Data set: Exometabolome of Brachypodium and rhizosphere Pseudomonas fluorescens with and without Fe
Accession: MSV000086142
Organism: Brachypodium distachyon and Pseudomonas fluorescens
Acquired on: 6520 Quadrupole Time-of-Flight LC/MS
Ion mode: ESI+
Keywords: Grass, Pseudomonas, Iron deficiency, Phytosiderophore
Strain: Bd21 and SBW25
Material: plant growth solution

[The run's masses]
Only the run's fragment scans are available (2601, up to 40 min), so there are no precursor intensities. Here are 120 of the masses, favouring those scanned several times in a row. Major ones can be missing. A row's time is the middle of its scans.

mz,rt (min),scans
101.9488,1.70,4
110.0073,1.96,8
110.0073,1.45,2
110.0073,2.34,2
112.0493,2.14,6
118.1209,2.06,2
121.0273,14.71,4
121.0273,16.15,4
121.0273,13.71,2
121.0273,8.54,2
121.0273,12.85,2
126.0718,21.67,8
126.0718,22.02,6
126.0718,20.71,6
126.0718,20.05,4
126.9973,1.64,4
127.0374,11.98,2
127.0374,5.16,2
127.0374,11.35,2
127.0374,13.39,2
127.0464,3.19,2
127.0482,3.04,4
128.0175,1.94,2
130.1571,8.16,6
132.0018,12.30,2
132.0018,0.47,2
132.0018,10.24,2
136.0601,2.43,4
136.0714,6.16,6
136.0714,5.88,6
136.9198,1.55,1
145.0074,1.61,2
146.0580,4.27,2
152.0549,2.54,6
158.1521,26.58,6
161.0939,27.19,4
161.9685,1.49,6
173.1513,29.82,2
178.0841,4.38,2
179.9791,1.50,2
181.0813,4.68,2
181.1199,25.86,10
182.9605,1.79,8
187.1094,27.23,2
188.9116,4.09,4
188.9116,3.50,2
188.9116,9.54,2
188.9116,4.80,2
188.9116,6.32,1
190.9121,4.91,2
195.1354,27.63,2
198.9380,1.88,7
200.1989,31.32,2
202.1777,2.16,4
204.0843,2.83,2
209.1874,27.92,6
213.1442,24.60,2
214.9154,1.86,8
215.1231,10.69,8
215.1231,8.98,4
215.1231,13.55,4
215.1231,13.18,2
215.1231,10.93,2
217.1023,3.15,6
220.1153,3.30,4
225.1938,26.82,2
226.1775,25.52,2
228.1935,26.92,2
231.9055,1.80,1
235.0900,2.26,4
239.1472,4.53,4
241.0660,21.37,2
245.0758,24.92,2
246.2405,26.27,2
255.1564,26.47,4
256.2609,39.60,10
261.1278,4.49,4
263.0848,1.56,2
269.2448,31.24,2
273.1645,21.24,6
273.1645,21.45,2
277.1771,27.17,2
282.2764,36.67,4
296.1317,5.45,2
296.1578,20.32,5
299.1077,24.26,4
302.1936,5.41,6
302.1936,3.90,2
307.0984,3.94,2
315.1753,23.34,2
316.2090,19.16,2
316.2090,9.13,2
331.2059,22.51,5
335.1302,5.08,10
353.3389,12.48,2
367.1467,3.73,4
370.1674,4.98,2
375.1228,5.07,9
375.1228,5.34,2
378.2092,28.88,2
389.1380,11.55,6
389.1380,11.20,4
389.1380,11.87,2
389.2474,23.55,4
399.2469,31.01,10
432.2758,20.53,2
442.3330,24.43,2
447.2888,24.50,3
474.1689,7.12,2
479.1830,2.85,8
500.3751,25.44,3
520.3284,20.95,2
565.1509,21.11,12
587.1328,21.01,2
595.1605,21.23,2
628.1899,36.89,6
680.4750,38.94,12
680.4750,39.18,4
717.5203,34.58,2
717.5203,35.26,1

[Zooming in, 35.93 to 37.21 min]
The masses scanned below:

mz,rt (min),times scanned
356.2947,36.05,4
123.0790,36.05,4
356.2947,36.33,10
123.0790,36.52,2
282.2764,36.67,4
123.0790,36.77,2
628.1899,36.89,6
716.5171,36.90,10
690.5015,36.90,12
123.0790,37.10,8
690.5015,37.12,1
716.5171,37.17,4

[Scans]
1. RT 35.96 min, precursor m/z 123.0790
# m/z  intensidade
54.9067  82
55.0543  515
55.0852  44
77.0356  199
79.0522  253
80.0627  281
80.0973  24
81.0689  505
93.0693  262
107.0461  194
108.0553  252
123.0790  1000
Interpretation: Best ion formula, uncertain: C8H11O+.
Possible structures for C8H10O [M+H]+ (probability): 3-ethenyl-2-methylcyclopent-2-en-1-one, C=CC1=C(C)C(=O)CC1 0.04; bicyclo[4.2.0]oct-3-en-7-one, O=C1CC2CC=CCC12 0.04; 4-methylbicyclo[3.2.0]hept-3-en-6-one, CC1=CCC2CC(=O)C12 0.04; none of these 0.88
Fragment ions: m/z 55.0543 C4H7+; m/z 81.0689 C6H9+; m/z 93.0693 C7H9+; m/z 108.0553 C7H8O+•; m/z 123.0790 C8H11O+ (precursor)

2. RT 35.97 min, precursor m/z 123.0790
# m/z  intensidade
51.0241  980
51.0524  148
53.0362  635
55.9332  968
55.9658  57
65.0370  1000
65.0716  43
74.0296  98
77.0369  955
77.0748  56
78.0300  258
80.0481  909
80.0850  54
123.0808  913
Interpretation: Best ion formula, uncertain: C8H11O+. This scan alone may not settle the call.

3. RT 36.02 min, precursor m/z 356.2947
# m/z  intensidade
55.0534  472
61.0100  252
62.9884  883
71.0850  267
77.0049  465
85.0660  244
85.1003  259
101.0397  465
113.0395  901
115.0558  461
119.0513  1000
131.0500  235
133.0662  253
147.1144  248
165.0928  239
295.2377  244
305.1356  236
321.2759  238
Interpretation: Small ions: 85.1003 C6H13+, 71.0850 C5H11+, 55.0534 C4H7+. No formula scored well. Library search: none.

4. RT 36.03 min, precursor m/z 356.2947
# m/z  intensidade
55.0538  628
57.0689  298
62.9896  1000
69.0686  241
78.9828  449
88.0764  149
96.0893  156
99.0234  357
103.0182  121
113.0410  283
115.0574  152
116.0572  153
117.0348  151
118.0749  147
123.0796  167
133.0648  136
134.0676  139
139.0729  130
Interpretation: Small ions: 69.0686 C5H9+, 57.0689 C4H9+, 55.0538 C4H7+. No formula scored well. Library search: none.

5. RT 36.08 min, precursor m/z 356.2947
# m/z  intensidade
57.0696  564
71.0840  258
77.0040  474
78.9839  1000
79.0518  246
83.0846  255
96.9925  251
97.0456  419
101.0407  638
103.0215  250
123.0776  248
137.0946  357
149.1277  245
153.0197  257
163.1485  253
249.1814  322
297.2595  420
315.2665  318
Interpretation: Small ions: 83.0846 C6H11+, 71.0840 C5H11+, 57.0696 C4H9+. No formula scored well. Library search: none.

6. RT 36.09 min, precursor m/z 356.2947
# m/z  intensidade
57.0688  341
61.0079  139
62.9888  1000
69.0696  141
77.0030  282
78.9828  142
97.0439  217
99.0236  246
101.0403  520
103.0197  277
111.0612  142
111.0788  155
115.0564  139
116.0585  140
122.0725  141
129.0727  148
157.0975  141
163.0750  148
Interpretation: Small ions: 69.0696 C5H9+, 57.0688 C4H9+. Tentative formulas, best first: C21H42NOS+ 0.43. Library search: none.

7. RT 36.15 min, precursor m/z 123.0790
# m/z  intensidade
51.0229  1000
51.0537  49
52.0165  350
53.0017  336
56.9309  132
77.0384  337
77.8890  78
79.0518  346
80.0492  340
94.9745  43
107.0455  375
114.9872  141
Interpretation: Composition C8H11O+; not identified further. This scan alone may not settle the call. Much of the strong signal is not assigned to this ion.

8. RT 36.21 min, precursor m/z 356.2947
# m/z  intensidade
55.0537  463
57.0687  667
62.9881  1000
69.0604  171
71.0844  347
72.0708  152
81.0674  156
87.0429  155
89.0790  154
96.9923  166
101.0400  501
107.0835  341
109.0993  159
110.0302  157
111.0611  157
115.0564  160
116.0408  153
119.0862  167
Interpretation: Small ions: 87.0429 C4H7O2+, 71.0844 C5H11+, 57.0687 C4H9+, 55.0537 C4H7+. No formula scored well. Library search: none.

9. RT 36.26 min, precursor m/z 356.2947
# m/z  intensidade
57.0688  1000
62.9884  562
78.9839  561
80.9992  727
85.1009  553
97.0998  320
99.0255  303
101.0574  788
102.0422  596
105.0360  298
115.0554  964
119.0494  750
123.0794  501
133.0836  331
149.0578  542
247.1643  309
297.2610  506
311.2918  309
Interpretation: Small ions: 97.0998 C7H13+, 85.1009 C6H13+, 57.0688 C4H9+. No formula scored well. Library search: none.

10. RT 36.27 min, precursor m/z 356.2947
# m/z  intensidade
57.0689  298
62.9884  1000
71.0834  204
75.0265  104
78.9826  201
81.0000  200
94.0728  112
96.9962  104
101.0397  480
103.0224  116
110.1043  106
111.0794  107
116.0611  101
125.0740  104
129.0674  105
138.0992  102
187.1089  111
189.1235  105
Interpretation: Small ions: 57.0689 C4H9+. No formula scored well. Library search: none.

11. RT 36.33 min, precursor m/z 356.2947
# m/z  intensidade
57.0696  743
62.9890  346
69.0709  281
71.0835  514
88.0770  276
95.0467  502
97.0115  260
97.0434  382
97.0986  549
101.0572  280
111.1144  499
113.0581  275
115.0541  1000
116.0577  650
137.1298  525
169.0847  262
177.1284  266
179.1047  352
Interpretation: Small ions: 115.0541 C9H7+, 57.0696 C4H9+. No formula scored well. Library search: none.

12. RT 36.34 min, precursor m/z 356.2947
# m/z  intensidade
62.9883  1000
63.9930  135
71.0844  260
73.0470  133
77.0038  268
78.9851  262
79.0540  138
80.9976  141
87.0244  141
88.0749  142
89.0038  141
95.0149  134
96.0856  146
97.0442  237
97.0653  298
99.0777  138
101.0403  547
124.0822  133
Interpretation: Small ions: 88.0749 C4H10NO+, 79.0540 C6H7+, 71.0844 C5H11+. Tentative formulas, best first: C21H42NOS+ 0.32. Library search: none.

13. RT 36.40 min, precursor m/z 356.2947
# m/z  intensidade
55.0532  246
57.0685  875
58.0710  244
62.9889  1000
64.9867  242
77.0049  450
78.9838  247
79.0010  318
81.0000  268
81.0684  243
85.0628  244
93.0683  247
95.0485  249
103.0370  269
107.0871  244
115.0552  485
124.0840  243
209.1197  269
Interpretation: Small ions: 103.0370 C4H7O3+, 93.0683 C7H9+, 81.0684 C6H9+, 57.0685 C4H9+, 55.0532 C4H7+. No formula scored well. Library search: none.

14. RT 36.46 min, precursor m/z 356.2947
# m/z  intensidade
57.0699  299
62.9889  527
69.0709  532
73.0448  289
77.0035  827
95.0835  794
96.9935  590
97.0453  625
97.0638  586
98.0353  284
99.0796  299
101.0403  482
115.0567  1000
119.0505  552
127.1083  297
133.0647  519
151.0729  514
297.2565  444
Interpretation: Small ions: 57.0699 C4H9+. No formula scored well. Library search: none.

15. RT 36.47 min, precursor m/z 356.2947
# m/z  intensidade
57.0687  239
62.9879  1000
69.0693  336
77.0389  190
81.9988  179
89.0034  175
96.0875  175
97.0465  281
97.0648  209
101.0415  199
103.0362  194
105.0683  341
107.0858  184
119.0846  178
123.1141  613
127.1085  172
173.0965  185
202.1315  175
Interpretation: Small ions: 119.0846 C9H11+, 105.0683 C8H9+, 97.0648 C6H9O+, 77.0389 C6H5+, 69.0693 C5H9+, 57.0687 C4H9+. No formula scored well. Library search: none.

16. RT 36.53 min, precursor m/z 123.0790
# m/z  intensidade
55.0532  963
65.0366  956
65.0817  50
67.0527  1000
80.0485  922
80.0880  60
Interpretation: Best ion formula, uncertain: C8H11O+.
Fragment ions: m/z 55.0532 C4H7+; m/z 67.0527 C5H7+

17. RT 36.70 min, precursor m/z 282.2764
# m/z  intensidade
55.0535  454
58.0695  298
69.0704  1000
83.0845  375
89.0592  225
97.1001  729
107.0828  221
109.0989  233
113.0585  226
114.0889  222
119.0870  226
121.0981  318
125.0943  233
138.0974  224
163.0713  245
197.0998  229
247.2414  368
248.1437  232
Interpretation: Composition C18H36NO+; not identified further.

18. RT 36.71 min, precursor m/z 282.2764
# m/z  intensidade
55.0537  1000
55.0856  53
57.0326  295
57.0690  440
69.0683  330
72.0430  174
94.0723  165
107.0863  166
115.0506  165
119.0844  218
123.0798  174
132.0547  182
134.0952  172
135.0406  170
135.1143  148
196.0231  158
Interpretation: Composition C18H36NO+; not identified further.
Fragment ions: m/z 55.0537 C4H7+; m/z 57.0326 C3H5O+; m/z 57.0690 C4H9+; m/z 69.0683 C5H9+; m/z 72.0430 C3H6NO+; m/z 119.0844 C9H11+; m/z 123.0798 C8H11O+

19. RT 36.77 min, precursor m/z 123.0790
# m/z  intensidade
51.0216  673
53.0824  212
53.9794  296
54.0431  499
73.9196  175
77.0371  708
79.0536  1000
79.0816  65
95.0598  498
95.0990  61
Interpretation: C8H11O+; most likely C8H10O as [M+H]+. No structure assigned.
Possible structures for C8H10O [M+H]+ (probability): 2-Phenylethanol, OCCc1ccccc1 0.15; 2-Ethylphenol, CCc1ccccc1O 0.08; none of these 0.77
Fragment ions: m/z 51.0216 C4H3+; m/z 77.0371 C6H5+; m/z 79.0536 C6H7+

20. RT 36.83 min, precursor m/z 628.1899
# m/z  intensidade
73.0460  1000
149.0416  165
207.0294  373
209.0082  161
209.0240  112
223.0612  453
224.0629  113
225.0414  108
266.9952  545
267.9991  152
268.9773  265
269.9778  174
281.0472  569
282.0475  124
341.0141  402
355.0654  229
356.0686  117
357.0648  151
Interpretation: Reads as siloxane background ion.

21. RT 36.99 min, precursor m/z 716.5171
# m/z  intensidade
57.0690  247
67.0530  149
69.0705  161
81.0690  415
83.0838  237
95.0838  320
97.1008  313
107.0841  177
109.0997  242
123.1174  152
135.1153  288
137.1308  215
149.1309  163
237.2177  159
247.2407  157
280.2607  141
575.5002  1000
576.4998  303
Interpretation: Lipid: PE 34:2 (C39H74NO8P, [M+H]+).
Fragment ions: m/z 57.0690 C4H9+; m/z 67.0530 C5H7+; m/z 81.0690 C6H9+; m/z 83.0838 C6H11+; m/z 95.0838 C7H11+; m/z 97.1008 C7H13+; m/z 107.0841 C8H11+; m/z 109.0997 C8H13+; m/z 135.1153 C10H15+; m/z 137.1308 C10H17+; m/z 149.1309 C11H17+; m/z 237.2177 C16H29O+; m/z 247.2407 C18H31+; m/z 280.2607 C18H34NO+; m/z 575.5002 C37H67O4+

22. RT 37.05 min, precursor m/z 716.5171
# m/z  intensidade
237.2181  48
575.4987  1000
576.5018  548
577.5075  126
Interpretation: Lipid: PE 34:2 (C39H74NO8P, [M+H]+).
Fragment ions: m/z 237.2181 C16H29O+; m/z 575.4987 C37H67O4+

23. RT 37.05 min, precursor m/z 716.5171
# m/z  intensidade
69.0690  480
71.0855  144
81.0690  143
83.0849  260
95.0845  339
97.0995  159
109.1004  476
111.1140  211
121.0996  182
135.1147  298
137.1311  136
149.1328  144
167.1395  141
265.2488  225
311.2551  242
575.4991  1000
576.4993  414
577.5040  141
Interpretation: Level 3: PE 34:2 | C39H74NO8P | [M+H]+.
Fragment ions: m/z 69.0690 C5H9+; m/z 71.0855 C5H11+; m/z 81.0690 C6H9+; m/z 83.0849 C6H11+; m/z 95.0845 C7H11+; m/z 97.0995 C7H13+; m/z 109.1004 C8H13+; m/z 121.0996 C9H13+; m/z 135.1147 C10H15+; m/z 137.1311 C10H17+; m/z 265.2488 C18H33O+; m/z 311.2551 C19H35O3+; m/z 575.4991 C37H67O4+

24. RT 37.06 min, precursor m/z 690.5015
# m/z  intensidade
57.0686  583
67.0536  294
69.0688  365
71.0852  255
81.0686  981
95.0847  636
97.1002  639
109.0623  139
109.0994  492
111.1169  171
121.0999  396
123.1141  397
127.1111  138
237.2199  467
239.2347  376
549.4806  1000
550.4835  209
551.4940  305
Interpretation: [M+H]+ of PE 32:1, C37H72NO8P (rule-based lipid annotation).
Fragment ions: m/z 57.0686 C4H9+; m/z 67.0536 C5H7+; m/z 69.0688 C5H9+; m/z 71.0852 C5H11+; m/z 81.0686 C6H9+; m/z 95.0847 C7H11+; m/z 97.1002 C7H13+; m/z 109.0994 C8H13+; m/z 111.1169 C8H15+; m/z 121.0999 C9H13+; m/z 127.1111 C8H15O+; m/z 237.2199 C16H29O+; m/z 239.2347 C16H31O+; m/z 549.4806 C35H65O4+

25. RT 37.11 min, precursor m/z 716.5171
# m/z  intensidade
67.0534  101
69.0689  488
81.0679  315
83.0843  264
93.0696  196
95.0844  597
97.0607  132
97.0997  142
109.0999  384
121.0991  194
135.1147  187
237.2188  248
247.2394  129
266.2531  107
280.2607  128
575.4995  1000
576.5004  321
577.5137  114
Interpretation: PE 34:2, C39H74NO8P, [M+H]+; phosphatidylethanolamine by its class-specific fragments.
Fragment ions: m/z 67.0534 C5H7+; m/z 69.0689 C5H9+; m/z 83.0843 C6H11+; m/z 93.0696 C7H9+; m/z 95.0844 C7H11+; m/z 97.0997 C7H13+; m/z 109.0999 C8H13+; m/z 135.1147 C10H15+; m/z 237.2188 C16H29O+; m/z 247.2394 C18H31+; m/z 280.2607 C18H34NO+; m/z 575.4995 C37H67O4+; m/z 577.5137 C37H69O4+

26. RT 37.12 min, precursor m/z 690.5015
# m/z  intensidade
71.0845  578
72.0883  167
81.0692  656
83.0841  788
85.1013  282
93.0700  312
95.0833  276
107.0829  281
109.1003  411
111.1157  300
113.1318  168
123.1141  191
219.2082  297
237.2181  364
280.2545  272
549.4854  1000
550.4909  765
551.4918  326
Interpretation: Level 3: PE 32:1 | C37H72NO8P | [M+H]+.
Fragment ions: m/z 71.0845 C5H11+; m/z 81.0692 C6H9+; m/z 83.0841 C6H11+; m/z 85.1013 C6H13+; m/z 93.0700 C7H9+; m/z 109.1003 C8H13+; m/z 111.1157 C8H15+; m/z 113.1318 C8H17+; m/z 219.2082 C16H27+; m/z 237.2181 C16H29O+; m/z 549.4854 C35H65O4+; m/z 550.4909 C31H69NO4P+

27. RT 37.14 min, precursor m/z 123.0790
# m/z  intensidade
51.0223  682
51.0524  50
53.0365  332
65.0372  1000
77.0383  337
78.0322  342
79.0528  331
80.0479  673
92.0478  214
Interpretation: C8H11O+; most likely C8H10O as [M+H]+. No structure assigned.
Fragment ions: m/z 51.0223 C4H3+; m/z 65.0372 C5H5+; m/z 77.0383 C6H5+; m/z 79.0528 C6H7+

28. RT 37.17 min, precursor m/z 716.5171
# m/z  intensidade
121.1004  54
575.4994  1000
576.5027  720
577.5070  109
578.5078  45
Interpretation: PE 34:2, C39H74NO8P, [M+H]+; phosphatidylethanolamine by its class-specific fragments. Sum composition; the individual chains are not resolved.
Fragment ions: m/z 121.1004 C9H13+; m/z 575.4994 C37H67O4+; m/z 576.5027 C37H68O4+•

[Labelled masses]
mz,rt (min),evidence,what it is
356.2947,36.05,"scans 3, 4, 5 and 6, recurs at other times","unassigned (perhaps background, or a peak's tail)"
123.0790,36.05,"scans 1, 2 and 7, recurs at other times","tentatively C8H11O+ (perhaps background, or a peak's tail)"
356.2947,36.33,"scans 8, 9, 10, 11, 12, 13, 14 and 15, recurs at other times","unassigned (perhaps background, or a peak's tail)"
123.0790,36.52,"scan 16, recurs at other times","tentatively C8H11O+ (perhaps background, or a peak's tail)"
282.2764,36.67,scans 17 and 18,probably C18H36NO+
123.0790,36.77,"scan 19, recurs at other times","probably C8H10O [M+H]+ (perhaps background, or a peak's tail)"
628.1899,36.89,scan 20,probably a siloxane background ion
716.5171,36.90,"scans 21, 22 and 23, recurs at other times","PE 34:2, C39H74NO8P [M+H]+ (perhaps background, or a peak's tail)"
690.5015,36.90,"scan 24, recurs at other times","PE 32:1, C37H72NO8P [M+H]+ (perhaps background, or a peak's tail)"
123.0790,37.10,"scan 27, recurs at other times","probably C8H10O [M+H]+ (perhaps background, or a peak's tail)"
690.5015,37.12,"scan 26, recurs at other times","PE 32:1, C37H72NO8P [M+H]+ (perhaps background, or a peak's tail)"
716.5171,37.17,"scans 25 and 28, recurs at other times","PE 34:2, C39H74NO8P [M+H]+ (perhaps background, or a peak's tail)"